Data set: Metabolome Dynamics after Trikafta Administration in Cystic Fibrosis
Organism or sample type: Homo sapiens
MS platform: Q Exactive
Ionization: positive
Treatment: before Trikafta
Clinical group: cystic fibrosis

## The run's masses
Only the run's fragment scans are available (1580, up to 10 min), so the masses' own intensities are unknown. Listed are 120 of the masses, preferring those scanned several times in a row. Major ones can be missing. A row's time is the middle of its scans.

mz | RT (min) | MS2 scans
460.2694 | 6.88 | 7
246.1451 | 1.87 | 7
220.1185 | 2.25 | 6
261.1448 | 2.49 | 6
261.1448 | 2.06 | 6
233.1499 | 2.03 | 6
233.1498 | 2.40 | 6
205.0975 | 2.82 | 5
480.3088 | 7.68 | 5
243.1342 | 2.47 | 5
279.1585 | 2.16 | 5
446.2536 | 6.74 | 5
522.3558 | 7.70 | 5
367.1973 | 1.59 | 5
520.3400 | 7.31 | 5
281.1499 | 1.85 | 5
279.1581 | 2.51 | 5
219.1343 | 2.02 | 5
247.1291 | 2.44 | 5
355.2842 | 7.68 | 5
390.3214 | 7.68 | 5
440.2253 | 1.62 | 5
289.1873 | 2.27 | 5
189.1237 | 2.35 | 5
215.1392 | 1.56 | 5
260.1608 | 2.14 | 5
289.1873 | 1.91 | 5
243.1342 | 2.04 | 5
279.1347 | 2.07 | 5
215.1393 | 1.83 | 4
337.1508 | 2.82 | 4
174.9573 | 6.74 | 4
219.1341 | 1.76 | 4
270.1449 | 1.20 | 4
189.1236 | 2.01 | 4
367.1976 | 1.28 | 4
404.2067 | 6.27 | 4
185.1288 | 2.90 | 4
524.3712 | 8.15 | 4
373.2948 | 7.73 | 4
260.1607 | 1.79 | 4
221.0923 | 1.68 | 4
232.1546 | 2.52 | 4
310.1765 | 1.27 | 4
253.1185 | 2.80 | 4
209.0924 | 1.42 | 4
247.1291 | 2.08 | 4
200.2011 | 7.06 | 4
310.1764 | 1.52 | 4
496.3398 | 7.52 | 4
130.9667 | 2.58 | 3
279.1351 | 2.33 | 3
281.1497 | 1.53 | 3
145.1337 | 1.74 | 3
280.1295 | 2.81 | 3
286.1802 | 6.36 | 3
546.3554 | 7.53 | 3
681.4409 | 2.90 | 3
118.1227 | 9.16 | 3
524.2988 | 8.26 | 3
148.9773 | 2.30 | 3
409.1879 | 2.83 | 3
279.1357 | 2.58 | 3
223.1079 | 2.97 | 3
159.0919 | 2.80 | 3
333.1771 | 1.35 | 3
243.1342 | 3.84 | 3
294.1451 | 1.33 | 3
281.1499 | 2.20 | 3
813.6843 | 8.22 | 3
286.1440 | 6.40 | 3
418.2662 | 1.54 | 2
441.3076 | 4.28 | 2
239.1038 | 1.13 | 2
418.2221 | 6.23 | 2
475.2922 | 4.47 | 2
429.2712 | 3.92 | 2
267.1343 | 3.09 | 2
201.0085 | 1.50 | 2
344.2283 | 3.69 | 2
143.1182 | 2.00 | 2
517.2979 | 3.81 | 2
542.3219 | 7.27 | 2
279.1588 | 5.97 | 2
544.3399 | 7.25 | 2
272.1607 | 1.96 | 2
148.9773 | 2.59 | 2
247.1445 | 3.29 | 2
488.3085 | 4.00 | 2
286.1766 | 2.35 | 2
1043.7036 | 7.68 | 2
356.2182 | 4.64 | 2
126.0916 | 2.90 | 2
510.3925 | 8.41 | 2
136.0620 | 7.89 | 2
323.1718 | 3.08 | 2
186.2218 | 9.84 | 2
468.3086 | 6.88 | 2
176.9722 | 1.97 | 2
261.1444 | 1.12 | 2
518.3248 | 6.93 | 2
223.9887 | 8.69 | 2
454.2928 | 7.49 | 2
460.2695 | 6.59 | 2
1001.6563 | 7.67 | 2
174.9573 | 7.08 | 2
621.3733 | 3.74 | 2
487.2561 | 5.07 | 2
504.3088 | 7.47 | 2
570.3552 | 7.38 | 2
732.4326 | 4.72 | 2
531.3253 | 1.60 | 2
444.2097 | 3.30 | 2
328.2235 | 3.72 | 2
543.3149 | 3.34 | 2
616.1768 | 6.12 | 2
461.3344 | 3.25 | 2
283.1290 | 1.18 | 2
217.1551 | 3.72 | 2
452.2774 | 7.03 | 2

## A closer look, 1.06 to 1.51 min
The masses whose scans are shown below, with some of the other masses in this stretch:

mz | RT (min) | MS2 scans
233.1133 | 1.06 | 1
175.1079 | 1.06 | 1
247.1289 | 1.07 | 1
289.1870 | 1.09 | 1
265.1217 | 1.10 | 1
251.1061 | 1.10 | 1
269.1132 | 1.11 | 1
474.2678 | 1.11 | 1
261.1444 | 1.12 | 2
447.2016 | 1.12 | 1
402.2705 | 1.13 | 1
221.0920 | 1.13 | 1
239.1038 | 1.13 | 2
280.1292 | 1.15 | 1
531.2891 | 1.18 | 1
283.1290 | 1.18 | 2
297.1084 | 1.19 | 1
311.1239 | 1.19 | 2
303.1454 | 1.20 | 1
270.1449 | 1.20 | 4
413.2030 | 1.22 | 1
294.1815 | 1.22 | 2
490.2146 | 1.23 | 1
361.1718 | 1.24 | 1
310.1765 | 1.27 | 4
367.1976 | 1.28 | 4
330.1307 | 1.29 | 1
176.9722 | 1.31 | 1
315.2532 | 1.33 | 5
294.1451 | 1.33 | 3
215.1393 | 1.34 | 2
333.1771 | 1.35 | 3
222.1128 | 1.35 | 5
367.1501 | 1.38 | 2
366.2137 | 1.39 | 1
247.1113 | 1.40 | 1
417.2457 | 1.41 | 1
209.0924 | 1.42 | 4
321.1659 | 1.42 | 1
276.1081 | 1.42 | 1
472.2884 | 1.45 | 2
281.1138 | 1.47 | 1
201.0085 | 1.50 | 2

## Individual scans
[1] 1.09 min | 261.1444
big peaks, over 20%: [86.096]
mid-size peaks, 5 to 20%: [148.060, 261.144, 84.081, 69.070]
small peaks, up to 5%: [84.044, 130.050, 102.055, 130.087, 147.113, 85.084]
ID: Level 2: Leu-Glu | C11H20N2O5 | [M+H]+ | CC(C)CC(N)C(=O)NC(CCC(=O)O)C(=O)O Regioisomers cannot be ruled out by MS2. Belongs to Organic acids and derivatives / Carboxylic acids and derivatives.
Peaks:
69.070 C5H9+ (loss of C6H12N2O5)
84.044 C4H6NO+ (loss of C7H15NO4)
84.081 C5H10N+ (loss of C6H11NO5)
86.096 C5H12N+ (loss of C6H9NO5)
102.055 C4H8NO2+ (loss of C7H13NO3)
130.050 C5H8NO3+ (loss of C6H13NO2)
130.087 C6H12NO2+ (loss of C5H9NO3)
147.113 C6H15N2O2+ (loss of C5H6O3)
148.060 C5H10NO4+ (loss of C6H11NO)
261.144 C11H21N2O5+ (precursor)

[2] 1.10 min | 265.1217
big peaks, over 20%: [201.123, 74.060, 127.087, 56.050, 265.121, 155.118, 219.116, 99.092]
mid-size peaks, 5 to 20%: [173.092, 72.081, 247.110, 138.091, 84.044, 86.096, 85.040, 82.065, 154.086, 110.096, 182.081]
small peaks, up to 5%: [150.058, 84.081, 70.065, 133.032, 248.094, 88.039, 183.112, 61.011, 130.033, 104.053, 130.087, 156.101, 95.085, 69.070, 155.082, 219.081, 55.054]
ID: Likely formula C10H20N2O4S ([M+H]+, ion C10H21N2O4S+). Estimated probability 0.82. Likely class: Carboxylic acids and derivatives.
Structure candidates for C10H20N2O4S [M+H]+, most likely first:
15% CC(C)C(NC(=O)C(N)CCS(C)=O)C(=O)O (in silico)
9% CC(C)C(N)C(=O)NC(CC[S+](C)[O-])C(=O)O
76% other
Peaks:
56.050 C3H6N+
72.081 C4H10N+ (loss of C6H11NO4S)
74.060 C3H8NO+ (loss of C7H13NO3S)
82.065 C5H8N+ (loss of C5H13NO4S)
84.044 C4H6NO+ (loss of C6H15NO3S)
84.081 C5H10N+ (loss of C5H11NO4S)
85.040 C3H5N2O+ (loss of C7H16O3S)
86.096 C5H12N+ (loss of C5H9NO4S)
99.092 C5H11N2+ (loss of C5H10O4S)
110.096 C7H12N+ (loss of C3H9NO4S)
127.087 C6H11N2O+ (loss of C4H10O3S)
138.091 C8H12NO+
150.058 C5H12NO2S+ (loss of C5H9NO2)
154.086 C8H12NO2+
155.118 C8H15N2O+ (loss of C2H6O3S)
173.092 C7H13N2O3+ (loss of C3H8OS)
182.081 C9H12NO3+
201.123 C9H17N2O3+ (loss of CH4OS)
219.116 C9H19N2O2S+ (loss of CH2O2)
247.110 C10H19N2O3S+ (loss of H2O)
265.121 C10H21N2O4S+ (precursor)

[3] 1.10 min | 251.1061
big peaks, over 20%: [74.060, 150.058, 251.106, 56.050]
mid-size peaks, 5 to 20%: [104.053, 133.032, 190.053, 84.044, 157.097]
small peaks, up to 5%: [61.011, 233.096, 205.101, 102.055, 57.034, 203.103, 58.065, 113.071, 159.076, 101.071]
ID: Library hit: Thr-Met; C9H18N2O4S; [M+H]+; OC(C)C(N)C(=O)NC(CCSC)C(=O)O.
Peaks:
56.050 C3H6N+ (loss of C6H13NO4S)
57.034 C3H5O+ (loss of C6H14N2O3S)
58.065 C3H8N+ (loss of C6H11NO4S)
61.011 C2H5S+ (loss of C7H14N2O4)
74.060 C3H8NO+ (loss of C6H11NO3S)
84.044 C4H6NO+ (loss of C5H13NO3S)
101.071 C4H9N2O+ (loss of C5H10O3S)
102.055 C4H8NO2+ (piece *C(=O)C(N)C(C)O)
104.053 C4H10NS+ (loss of C5H9NO4)
113.071 C5H9N2O+ (loss of C4H10O3S)
133.032 C5H9O2S+ (piece *C(CCSC)C(=O)O)
150.058 C5H12NO2S+ (piece *NC(CCSC)C(=O)O)
157.097 C7H13N2O2+ (loss of C2H6O2S)
159.076 C6H11N2O3+ (loss of C3H8OS)
190.053 C7H12NO3S+ (loss of C2H7NO)
203.103 C8H15N2O4+ (loss of CH4S)
205.101 C8H17N2O2S+ (loss of CH2O2)
233.096 C9H17N2O3S+ (loss of H2O)
251.106 C9H19N2O4S+ (precursor)

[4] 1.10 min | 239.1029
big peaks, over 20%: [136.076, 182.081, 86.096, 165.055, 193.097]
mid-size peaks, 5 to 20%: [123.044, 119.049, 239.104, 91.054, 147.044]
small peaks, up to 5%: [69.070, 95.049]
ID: Putatively Gly-Tyr (C11H14N2O4, [M+H]+): NCC(=O)NC(Cc1ccc(O)cc1)C(=O)O.
Peaks:
91.054 C7H7+ benzyl/tropylium
95.049 C6H7O+ (piece *c1ccc(O)cc1)
119.049 C8H7O+ (loss of C3H8N2O3)
123.044 C7H7O2+ (loss of C4H8N2O2)
136.076 C8H10NO+ tyrosine immonium
147.044 C9H7O2+ (loss of C2H8N2O2)
165.055 C9H9O3+ (piece *C(Cc1ccc(O)cc1)C(=O)O)
182.081 C9H12NO3+ (piece *NC(Cc1ccc(O)cc1)C(=O)O)
193.097 C10H13N2O2+ (loss of CH2O2)
239.104 C11H15N2O4+ (precursor)

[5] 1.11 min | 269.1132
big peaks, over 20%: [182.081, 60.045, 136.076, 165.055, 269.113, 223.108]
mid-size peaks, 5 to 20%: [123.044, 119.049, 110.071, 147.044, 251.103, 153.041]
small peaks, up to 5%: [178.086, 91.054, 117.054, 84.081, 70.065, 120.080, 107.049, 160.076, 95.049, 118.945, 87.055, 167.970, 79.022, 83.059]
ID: Level 2: Ser-Tyr | C12H16N2O5 | [M+H]+ | NC(CO)C(=O)NC(Cc1ccc(O)cc1)C(=O)O. (Carboxylic acids and derivatives).
Peaks:
60.045 C2H6NO+
87.055 C3H7N2O+ (loss of C9H10O4)
119.049 C8H7O+ (loss of C4H10N2O4)
123.044 C7H7O2+ (loss of C5H10N2O3)
136.076 C8H10NO+ tyrosine immonium
147.044 C9H7O2+ (loss of C3H10N2O3)
160.076 C10H10NO+ (loss of C2H7NO4)
165.055 C9H9O3+ (piece *C(Cc1ccc(O)cc1)C(=O)O)
178.086 C10H12NO2+ (loss of C2H5NO3)
182.081 C9H12NO3+ (piece *NC(Cc1ccc(O)cc1)C(=O)O)
223.108 C11H15N2O3+ (loss of CH2O2)
251.103 C12H15N2O4+ (loss of H2O)
269.113 C12H17N2O5+ (precursor)

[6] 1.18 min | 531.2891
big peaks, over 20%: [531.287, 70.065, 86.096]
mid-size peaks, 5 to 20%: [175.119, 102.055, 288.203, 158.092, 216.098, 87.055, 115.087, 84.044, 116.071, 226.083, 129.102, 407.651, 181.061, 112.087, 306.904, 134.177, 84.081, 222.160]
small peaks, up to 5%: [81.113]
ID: Likely formula C21H38N8O8 ([M+H]+, ion C21H39N8O8+). Estimated probability 0.95. Likely class: Polypeptides.
Structure candidates for C21H38N8O8 [M+H]+, most likely first:
15% CC(C)CC(NC(=O)C(CCC(=O)O)NC(=O)C(N)CC(N)=O)C(=O)NC(CCCNC(=N)N)C(=O)O (in silico)
5% CCC(C)C(NC(=O)C(CCC(=O)O)NC(=O)C(N)CC(N)=O)C(=O)NC(CCCNC(=N)N)C(=O)O (in silico)
80% other
Peaks:
70.065 C4H8N+
84.044 C4H6NO+
84.081 C5H10N+
86.096 C5H12N+
87.055 C3H7N2O+
102.055 C4H8NO2+
112.087 C5H10N3+
115.087 C5H11N2O+
116.071 C5H10NO2+
129.102 C6H13N2O+
158.092 C6H12N3O2+
175.119 C6H15N4O2+
181.061 C8H9N2O3+
222.160 C12H20N3O+
288.203 C12H26N5O3+
531.287 C21H39N8O8+ (precursor)

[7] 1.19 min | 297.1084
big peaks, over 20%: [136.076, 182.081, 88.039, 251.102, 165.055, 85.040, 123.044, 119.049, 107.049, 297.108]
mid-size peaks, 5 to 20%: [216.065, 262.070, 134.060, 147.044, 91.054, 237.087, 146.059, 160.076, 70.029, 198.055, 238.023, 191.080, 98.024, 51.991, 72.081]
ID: [M+H]+ of C13H16N2O6; probably Aspartyltyrosine, NC(CC(=O)O)C(=O)NC(Cc1ccc(O)cc1)C(=O)O or a near isomer. Estimated probability 0.73.
Peaks:
70.029 C3H4NO+
72.081 C4H10N+
85.040 C3H5N2O+
88.039 C3H6NO2+
91.054 C7H7+
98.024 C4H4NO2+ (loss of C9H13NO4)
107.049 C7H7O+ (loss of C6H10N2O5)
119.049 C8H7O+ (loss of C5H10N2O5)
123.044 C7H7O2+ (loss of C6H10N2O4)
134.060 C8H8NO+ (loss of C5H9NO5)
136.076 C8H10NO+ (loss of C5H7NO5)
146.059 C9H8NO+ (loss of C4H9NO5)
147.044 C9H7O2+ (loss of C4H10N2O4)
160.076 C10H10NO+ (loss of C3H7NO5)
165.055 C9H9O3+ (loss of C4H8N2O3)
182.081 C9H12NO3+ (loss of C4H5NO3)
198.055 C12H8NO2+
216.065 C12H10NO3+
237.087 C11H13N2O4+ (loss of C2H4O2)
251.102 C12H15N2O4+ (loss of CH2O2)
262.070 C13H12NO5+ (loss of H2O + NH3)
297.108 C13H17N2O6+ (precursor)

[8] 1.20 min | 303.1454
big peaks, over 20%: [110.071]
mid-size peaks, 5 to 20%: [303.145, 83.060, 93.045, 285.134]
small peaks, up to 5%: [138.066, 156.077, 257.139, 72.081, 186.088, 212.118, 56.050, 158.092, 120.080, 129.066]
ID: Tentatively Histidinyl-Phenylalanine, NC(Cc1cnc[nH]1)C(=O)NC(Cc1ccccc1)C(=O)O or a related isomer (C15H18N4O3, [M+H]+). Estimated probability 0.52. Likely class: Carboxylic acids and derivatives.
Structure candidates for C15H18N4O3 [M+H]+, most likely first:
34% Histidinyl-Phenylalanine, NC(Cc1cnc[nH]1)C(=O)NC(Cc1ccccc1)C(=O)O
5% Phe-his, NC(Cc1ccccc1)C(=O)NC(Cc1cnc[nH]1)C(=O)O
61% other
Peaks:
83.060 C4H7N2+
93.045 C5H5N2+
110.071 C5H8N3+ (loss of C10H11NO3)
285.134 C15H17N4O2+ (loss of H2O)
303.145 C15H19N4O3+ (precursor)

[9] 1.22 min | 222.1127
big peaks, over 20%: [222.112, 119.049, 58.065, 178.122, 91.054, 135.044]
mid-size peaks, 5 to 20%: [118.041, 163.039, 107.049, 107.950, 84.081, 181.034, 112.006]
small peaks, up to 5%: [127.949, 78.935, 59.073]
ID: Ion formula C12H16NO3+; adduct and structure open. Estimated probability 1.00.
Peaks:
58.065 C3H8N+ (loss of C9H8O3)
84.081 C5H10N+ (loss of C7H6O3)
91.054 C7H7+ (loss of C5H9NO3)
107.049 C7H7O+ (loss of C5H9NO2)
118.041 C8H6O+•
119.049 C8H7O+ (loss of C4H9NO2)
135.044 C8H7O2+ (loss of C4H9NO)
163.039 C9H7O3+ (loss of C3H9N)
178.122 C11H16NO+ (loss of CO2)
222.112 C12H16NO3+ (precursor)

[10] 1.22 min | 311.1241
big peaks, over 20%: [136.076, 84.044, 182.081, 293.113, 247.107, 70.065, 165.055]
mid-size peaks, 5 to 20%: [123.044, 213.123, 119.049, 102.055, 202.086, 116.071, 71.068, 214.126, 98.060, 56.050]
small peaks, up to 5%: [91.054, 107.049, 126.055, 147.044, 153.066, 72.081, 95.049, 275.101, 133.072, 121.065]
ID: Tentative: alpha-Glutamyl-Tyrosine (C14H18N2O6, [M+H]+), NC(CCC(=O)O)C(O)=NC(Cc1ccc(O)cc1)C(=O)O, or a close isomer.
Peaks:
84.044 C4H6NO+
102.055 C4H8NO2+
136.076 C8H10NO+ (loss of C6H9NO5)
153.066 C7H9N2O2+ (loss of C7H10O4)
165.055 C9H9O3+ (loss of C5H10N2O3)
182.081 C9H12NO3+ (loss of C5H7NO3)
202.086 C12H12NO2+ (loss of C2H7NO4)
247.107 C13H15N2O3+ (loss of CH2O2 + H2O)
293.113 C14H17N2O5+ (loss of H2O)

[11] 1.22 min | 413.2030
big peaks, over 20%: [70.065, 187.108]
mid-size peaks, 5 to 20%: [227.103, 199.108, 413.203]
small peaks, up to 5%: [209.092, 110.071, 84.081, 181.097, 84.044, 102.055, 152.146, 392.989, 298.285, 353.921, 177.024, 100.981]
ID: Likely formula C18H28N4O7 ([M+H]+, ion C18H29N4O7+). Estimated probability 0.99. Likely class: Polypeptides.
Structure candidates for C18H28N4O7 [M+H]+, most likely first:
20% CC(NC(=O)C1CCCN1C(=O)C(CCC(=O)O)NC(=O)C1CCCN1)C(=O)O (in silico)
80% other
Peaks:
70.065 C4H8N+
187.108 C8H15N2O3+
199.108 C9H15N2O3+
227.103 C10H15N2O4+ (loss of C8H14N2O3)
413.203 C18H29N4O7+ (precursor)

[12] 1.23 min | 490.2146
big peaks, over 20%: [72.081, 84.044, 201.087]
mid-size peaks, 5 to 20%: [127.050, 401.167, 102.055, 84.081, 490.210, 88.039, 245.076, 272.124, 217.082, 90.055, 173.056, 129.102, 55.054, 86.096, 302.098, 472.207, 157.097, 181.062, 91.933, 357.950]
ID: Likely formula C19H31N5O10 ([M+H]+, ion C19H32N5O10+). Estimated probability 0.99. Likely class: Polypeptides.
Structure candidates for C19H31N5O10 [M+H]+, most likely first:
21% CC(NC(=O)C(CCC(=O)O)NC(=O)C(CC(=O)O)NC(=O)CNC(=O)C(N)C(C)C)C(=O)O (in silico)
79% other
Peaks:
55.054 C4H7+
72.081 C4H10N+
84.044 C4H6NO+
84.081 C5H10N+
86.096 C5H12N+
88.039 C3H6NO2+
90.055 C3H8NO2+
102.055 C4H8NO2+
127.050 C5H7N2O2+
129.102 C6H13N2O+
157.097 C7H13N2O2+
173.056 C6H9N2O4+
181.062 C8H9N2O3+
201.087 C8H13N2O4+
217.082 C8H13N2O5+
245.076 C9H13N2O6+
272.124 C11H18N3O5+
302.098 C11H16N3O7+ (loss of C8H16N2O3)
401.167 C16H25N4O8+ (loss of C3H7NO2)
490.210 C19H32N5O10+ (precursor)

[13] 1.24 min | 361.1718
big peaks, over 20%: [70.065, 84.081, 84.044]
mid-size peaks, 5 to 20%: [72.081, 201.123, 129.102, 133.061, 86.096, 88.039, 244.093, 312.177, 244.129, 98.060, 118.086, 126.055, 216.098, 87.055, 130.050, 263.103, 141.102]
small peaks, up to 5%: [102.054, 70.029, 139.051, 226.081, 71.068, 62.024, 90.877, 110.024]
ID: Likely formula C14H24N4O7 ([M+H]+, ion C14H25N4O7+). Estimated probability 0.90. Likely class: Polypeptides. This scan alone may not settle the call.
Structure candidates for C14H24N4O7 [M+H]+, most likely first:
16% CC(NC(=O)CNC(=O)C(N)CC(=O)O)C(=O)NC(C(=O)O)C(C)C (in silico)
84% other
Peaks:
70.029 C3H4NO+
70.065 C4H8N+
72.081 C4H10N+
84.044 C4H6NO+
84.081 C5H10N+
86.096 C5H12N+
87.055 C3H7N2O+
88.039 C3H6NO2+
98.060 C5H8NO+
102.054 C4H8NO2+
118.086 C5H12NO2+
126.055 C6H8NO2+
129.102 C6H13N2O+
130.050 C5H8NO3+
133.061 C4H9N2O3+
139.051 C6H7N2O2+
141.102 C7H13N2O+
201.123 C9H17N2O3+ (loss of C5H8N2O4)
216.098 C8H14N3O4+ (loss of C6H11NO3)
244.093 C9H14N3O5+ (loss of C5H11NO2)
244.129 C10H18N3O4+ (loss of C4H7NO3)
263.103 C13H15N2O4+

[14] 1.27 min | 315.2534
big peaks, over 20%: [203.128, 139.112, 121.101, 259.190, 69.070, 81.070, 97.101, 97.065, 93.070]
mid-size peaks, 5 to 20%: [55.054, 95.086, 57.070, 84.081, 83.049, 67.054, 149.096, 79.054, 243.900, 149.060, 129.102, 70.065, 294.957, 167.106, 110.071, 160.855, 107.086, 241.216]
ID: [M+H]+, C18H34O4, CCCCOC(=O)CCCCCCCCC(=O)OCCCC, Dibutyl sebacate [level 2]. (Lipids and lipid-like molecules / Fatty Acyls).
Peaks:
55.054 C4H7+
57.070 C4H9+ (piece *CCCC)
67.054 C5H7+
69.070 C5H9+
79.054 C6H7+
81.070 C6H9+
83.049 C5H7O+
93.070 C7H9+
95.086 C7H11+
97.065 C6H9O+
97.101 C7H13+
107.086 C8H11+
121.101 C9H13+
139.112 C9H15O+ (loss of C9H20O3)
149.096 C10H13O+
167.106 C10H15O2+
203.128 C10H19O4+ (loss of C8H16)
259.190 C14H27O4+ (piece *OC(=O)CCCCCCCCC(=O)OCCCC)

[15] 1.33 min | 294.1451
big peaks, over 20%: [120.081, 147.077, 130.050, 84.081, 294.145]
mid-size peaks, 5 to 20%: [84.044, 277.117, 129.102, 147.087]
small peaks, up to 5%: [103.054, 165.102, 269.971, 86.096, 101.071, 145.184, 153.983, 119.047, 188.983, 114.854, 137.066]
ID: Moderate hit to Phe-Gln, NC(=O)CCC(NC(=O)C(N)Cc1ccccc1)C(=O)O; C14H19N3O4 as [M+H]+. The formula is firmer than the structure. Compound class: Organic acids and derivatives / Carboxylic acids and derivatives.
Peaks:
84.044 C4H6NO+
84.081 C5H10N+
86.096 C5H12N+
101.071 C4H9N2O+ (loss of C10H11NO3)
120.081 C8H10N+ (loss of C6H10N2O4)
129.102 C6H13N2O+ (loss of C8H7NO3)
130.050 C5H8NO3+ (loss of C9H12N2O)
147.077 C5H11N2O3+ (loss of C9H9NO)
165.102 C9H13N2O+ (loss of C5H7NO3)
277.117 C14H17N2O4+ (loss of NH3)
294.145 C14H20N3O4+ (precursor)

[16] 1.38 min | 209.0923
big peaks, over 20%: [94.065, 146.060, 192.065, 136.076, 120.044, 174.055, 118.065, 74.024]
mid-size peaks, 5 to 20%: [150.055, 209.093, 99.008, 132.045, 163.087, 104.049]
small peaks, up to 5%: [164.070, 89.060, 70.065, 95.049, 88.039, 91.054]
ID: Level 2: Kynurenine | C10H12N2O3 | [M+H]+ | Nc1ccccc1C(=O)CC(N)C(=O)O. Compound class: Organooxygen compounds.
Peaks:
74.024 C2H4NO2+ (loss of C8H9NO)
88.039 C3H6NO2+ (loss of C7H7NO)
94.065 C6H8N+ (piece *c1ccccc1N)
99.008 C4H3O3+ (loss of C6H10N2)
104.049 C7H6N+ (loss of C3H7NO3)
118.065 C8H8N+ (loss of C2H5NO3)
120.044 C7H6NO+ (piece *C(=O)c1ccccc1N)
132.045 C8H6NO+ (loss of C2H7NO2)
136.076 C8H10NO+ (piece *CC(=O)c1ccccc1N)
146.060 C9H8NO+ (loss of CH5NO2)
150.055 C8H8NO2+ (loss of C2H5NO)
163.087 C9H11N2O+ (loss of CH2O2)
164.070 C9H10NO2+ (loss of CH3NO)
174.055 C10H8NO2+ (loss of H2O + NH3)
192.065 C10H10NO3+ (loss of NH3)
209.093 C10H13N2O3+ (precursor)

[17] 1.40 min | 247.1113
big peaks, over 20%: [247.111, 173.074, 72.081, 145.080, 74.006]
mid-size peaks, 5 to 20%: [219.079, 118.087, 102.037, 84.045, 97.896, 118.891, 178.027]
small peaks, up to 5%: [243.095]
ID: Best ion formula, uncertain: C10H19N2O3S+. Estimated probability 0.82.
Peaks:
72.081 C4H10N+ (loss of C6H9NO3S)
74.006 C2H4NS+ (loss of C8H15NO3)
84.045 C4H6NO+ (loss of C6H13NO2S)
102.037 C4H8NS+ (loss of C6H11NO3)
118.087 C5H12NO2+ (loss of C5H7NOS)
145.080 C6H13N2S+ (loss of C4H6O3)
173.074 C7H13N2OS+ (loss of C3H6O2)
219.079 C8H15N2O3S+ (loss of C2H4)
247.111 C10H19N2O3S+ (precursor)

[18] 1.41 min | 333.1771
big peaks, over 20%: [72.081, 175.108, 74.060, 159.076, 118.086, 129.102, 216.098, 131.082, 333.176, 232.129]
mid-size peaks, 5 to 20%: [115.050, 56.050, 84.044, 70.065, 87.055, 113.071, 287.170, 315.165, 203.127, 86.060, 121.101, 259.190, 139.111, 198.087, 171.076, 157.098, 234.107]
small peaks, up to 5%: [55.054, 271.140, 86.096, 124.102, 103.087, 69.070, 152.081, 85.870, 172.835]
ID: Likely formula C13H24N4O6 ([M+H]+, ion C13H25N4O6+). Estimated probability 1.00. Likely class: Polypeptides.
Structure candidates for C13H24N4O6 [M+H]+, most likely first:
23% CC(C)C(NC(=O)CNC(=O)CNC(=O)C(N)C(C)O)C(=O)O (in silico)
77% other
Peaks:
55.054 C4H7+
56.050 C3H6N+
70.065 C4H8N+
72.081 C4H10N+
74.060 C3H8NO+
84.044 C4H6NO+
86.060 C4H8NO+
86.096 C5H12N+
87.055 C3H7N2O+
113.071 C5H9N2O+
115.050 C4H7N2O2+
118.086 C5H12NO2+
121.101 C9H13+
129.102 C6H13N2O+
131.082 C5H11N2O2+
139.111 C9H15O+ (loss of C4H10N4O5)
157.098 C7H13N2O2+ (loss of C6H12N2O4)
159.076 C6H11N2O3+ (loss of C7H14N2O3)
171.076 C7H11N2O3+ (loss of C6H14N2O3)
175.108 C7H15N2O3+ (loss of C6H10N2O3)
198.087 C8H12N3O3+ (loss of C5H13NO3)
203.127 C10H19O4+ (loss of C3H6N4O2)
216.098 C8H14N3O4+ (loss of C5H11NO2)
232.129 C9H18N3O4+ (loss of C4H7NO2)
271.140 C11H19N4O4+ (loss of C2H6O2)
287.170 C12H23N4O4+ (loss of CH2O2)
315.165 C13H23N4O5+ (loss of H2O)
333.176 C13H25N4O6+ (precursor)

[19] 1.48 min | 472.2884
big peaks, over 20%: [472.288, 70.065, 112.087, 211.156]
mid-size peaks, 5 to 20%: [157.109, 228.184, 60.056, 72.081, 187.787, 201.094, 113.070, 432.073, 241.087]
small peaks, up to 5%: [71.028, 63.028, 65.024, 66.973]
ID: Likely formula C20H37N7O6 ([M+H]+, ion C20H38N7O6+). Estimated probability 0.86.
Structure candidates for C20H37N7O6 [M+H]+, most likely first:
14% CC(C)C(NC(=O)C(N)CCCNC(=N)N)C(=O)N1CCCC1C(=O)NC(C(=O)O)C(C)O (in silico)
86% other
Peaks:
65.024 CH5O3+
70.065 C4H8N+
72.081 C4H10N+
112.087 C5H10N3+
113.070 C5H9N2O+
157.109 C6H13N4O+
241.087 C15H13O3+
472.288 C20H38N7O6+ (precursor)

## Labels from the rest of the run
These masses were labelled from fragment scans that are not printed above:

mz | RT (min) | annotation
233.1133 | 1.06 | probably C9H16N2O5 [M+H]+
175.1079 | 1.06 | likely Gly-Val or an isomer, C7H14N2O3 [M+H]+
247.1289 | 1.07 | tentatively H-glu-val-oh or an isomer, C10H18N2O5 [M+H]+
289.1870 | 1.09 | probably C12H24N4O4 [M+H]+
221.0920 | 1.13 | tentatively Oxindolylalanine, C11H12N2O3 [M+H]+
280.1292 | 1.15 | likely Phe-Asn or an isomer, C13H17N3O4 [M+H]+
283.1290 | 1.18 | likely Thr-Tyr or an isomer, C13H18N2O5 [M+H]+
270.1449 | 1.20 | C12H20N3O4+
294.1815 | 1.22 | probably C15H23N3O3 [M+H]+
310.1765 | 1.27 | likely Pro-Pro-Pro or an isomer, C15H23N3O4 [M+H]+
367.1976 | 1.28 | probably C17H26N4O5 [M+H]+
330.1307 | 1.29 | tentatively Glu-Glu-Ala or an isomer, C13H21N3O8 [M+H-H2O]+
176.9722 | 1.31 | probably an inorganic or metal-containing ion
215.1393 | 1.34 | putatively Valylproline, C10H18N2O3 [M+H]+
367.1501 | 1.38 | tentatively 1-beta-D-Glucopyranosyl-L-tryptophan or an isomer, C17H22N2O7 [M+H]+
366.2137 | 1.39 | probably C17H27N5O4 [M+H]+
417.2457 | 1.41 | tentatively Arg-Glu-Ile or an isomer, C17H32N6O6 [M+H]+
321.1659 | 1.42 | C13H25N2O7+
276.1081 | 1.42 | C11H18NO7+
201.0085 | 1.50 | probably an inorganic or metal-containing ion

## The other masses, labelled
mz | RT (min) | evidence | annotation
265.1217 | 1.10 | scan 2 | probably C10H20N2O4S [M+H]+
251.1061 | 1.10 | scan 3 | putatively Thr-Met, C9H18N2O4S [M+H]+
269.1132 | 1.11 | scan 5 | putatively Ser-Tyr, C12H16N2O5 [M+H]+
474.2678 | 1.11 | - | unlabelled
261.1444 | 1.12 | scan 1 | putatively Leu-Glu or an isomer, C11H20N2O5 [M+H]+
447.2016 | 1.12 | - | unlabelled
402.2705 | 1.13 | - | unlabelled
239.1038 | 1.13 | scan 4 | putatively Gly-Tyr, C11H14N2O4 [M+H]+
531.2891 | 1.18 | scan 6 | probably C21H38N8O8 [M+H]+
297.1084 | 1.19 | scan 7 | likely Aspartyltyrosine or an isomer, C13H16N2O6 [M+H]+
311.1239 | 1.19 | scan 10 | tentatively alpha-Glutamyl-Tyrosine or an isomer, C14H18N2O6 [M+H]+
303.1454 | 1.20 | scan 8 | tentatively Histidinyl-Phenylalanine or an isomer, C15H18N4O3 [M+H]+
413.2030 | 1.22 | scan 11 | probably C18H28N4O7 [M+H]+
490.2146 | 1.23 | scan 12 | probably C19H31N5O10 [M+H]+
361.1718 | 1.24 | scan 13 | probably C14H24N4O7 [M+H]+
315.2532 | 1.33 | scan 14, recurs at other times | putatively Dibutyl sebacate, C18H34O4 [M+H]+, usually a lab contaminant (perhaps background, or a peak's tail)
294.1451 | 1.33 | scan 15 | tentatively Phe-Gln or an isomer, C14H19N3O4 [M+H]+
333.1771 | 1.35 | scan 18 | probably C13H24N4O6 [M+H]+
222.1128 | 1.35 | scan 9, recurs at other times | C12H16NO3+ (perhaps background, or a peak's tail)
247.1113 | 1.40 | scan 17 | tentatively C10H19N2O3S+
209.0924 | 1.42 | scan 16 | putatively Kynurenine, C10H12N2O3 [M+H]+
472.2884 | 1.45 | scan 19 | probably C20H37N7O6 [M+H]+
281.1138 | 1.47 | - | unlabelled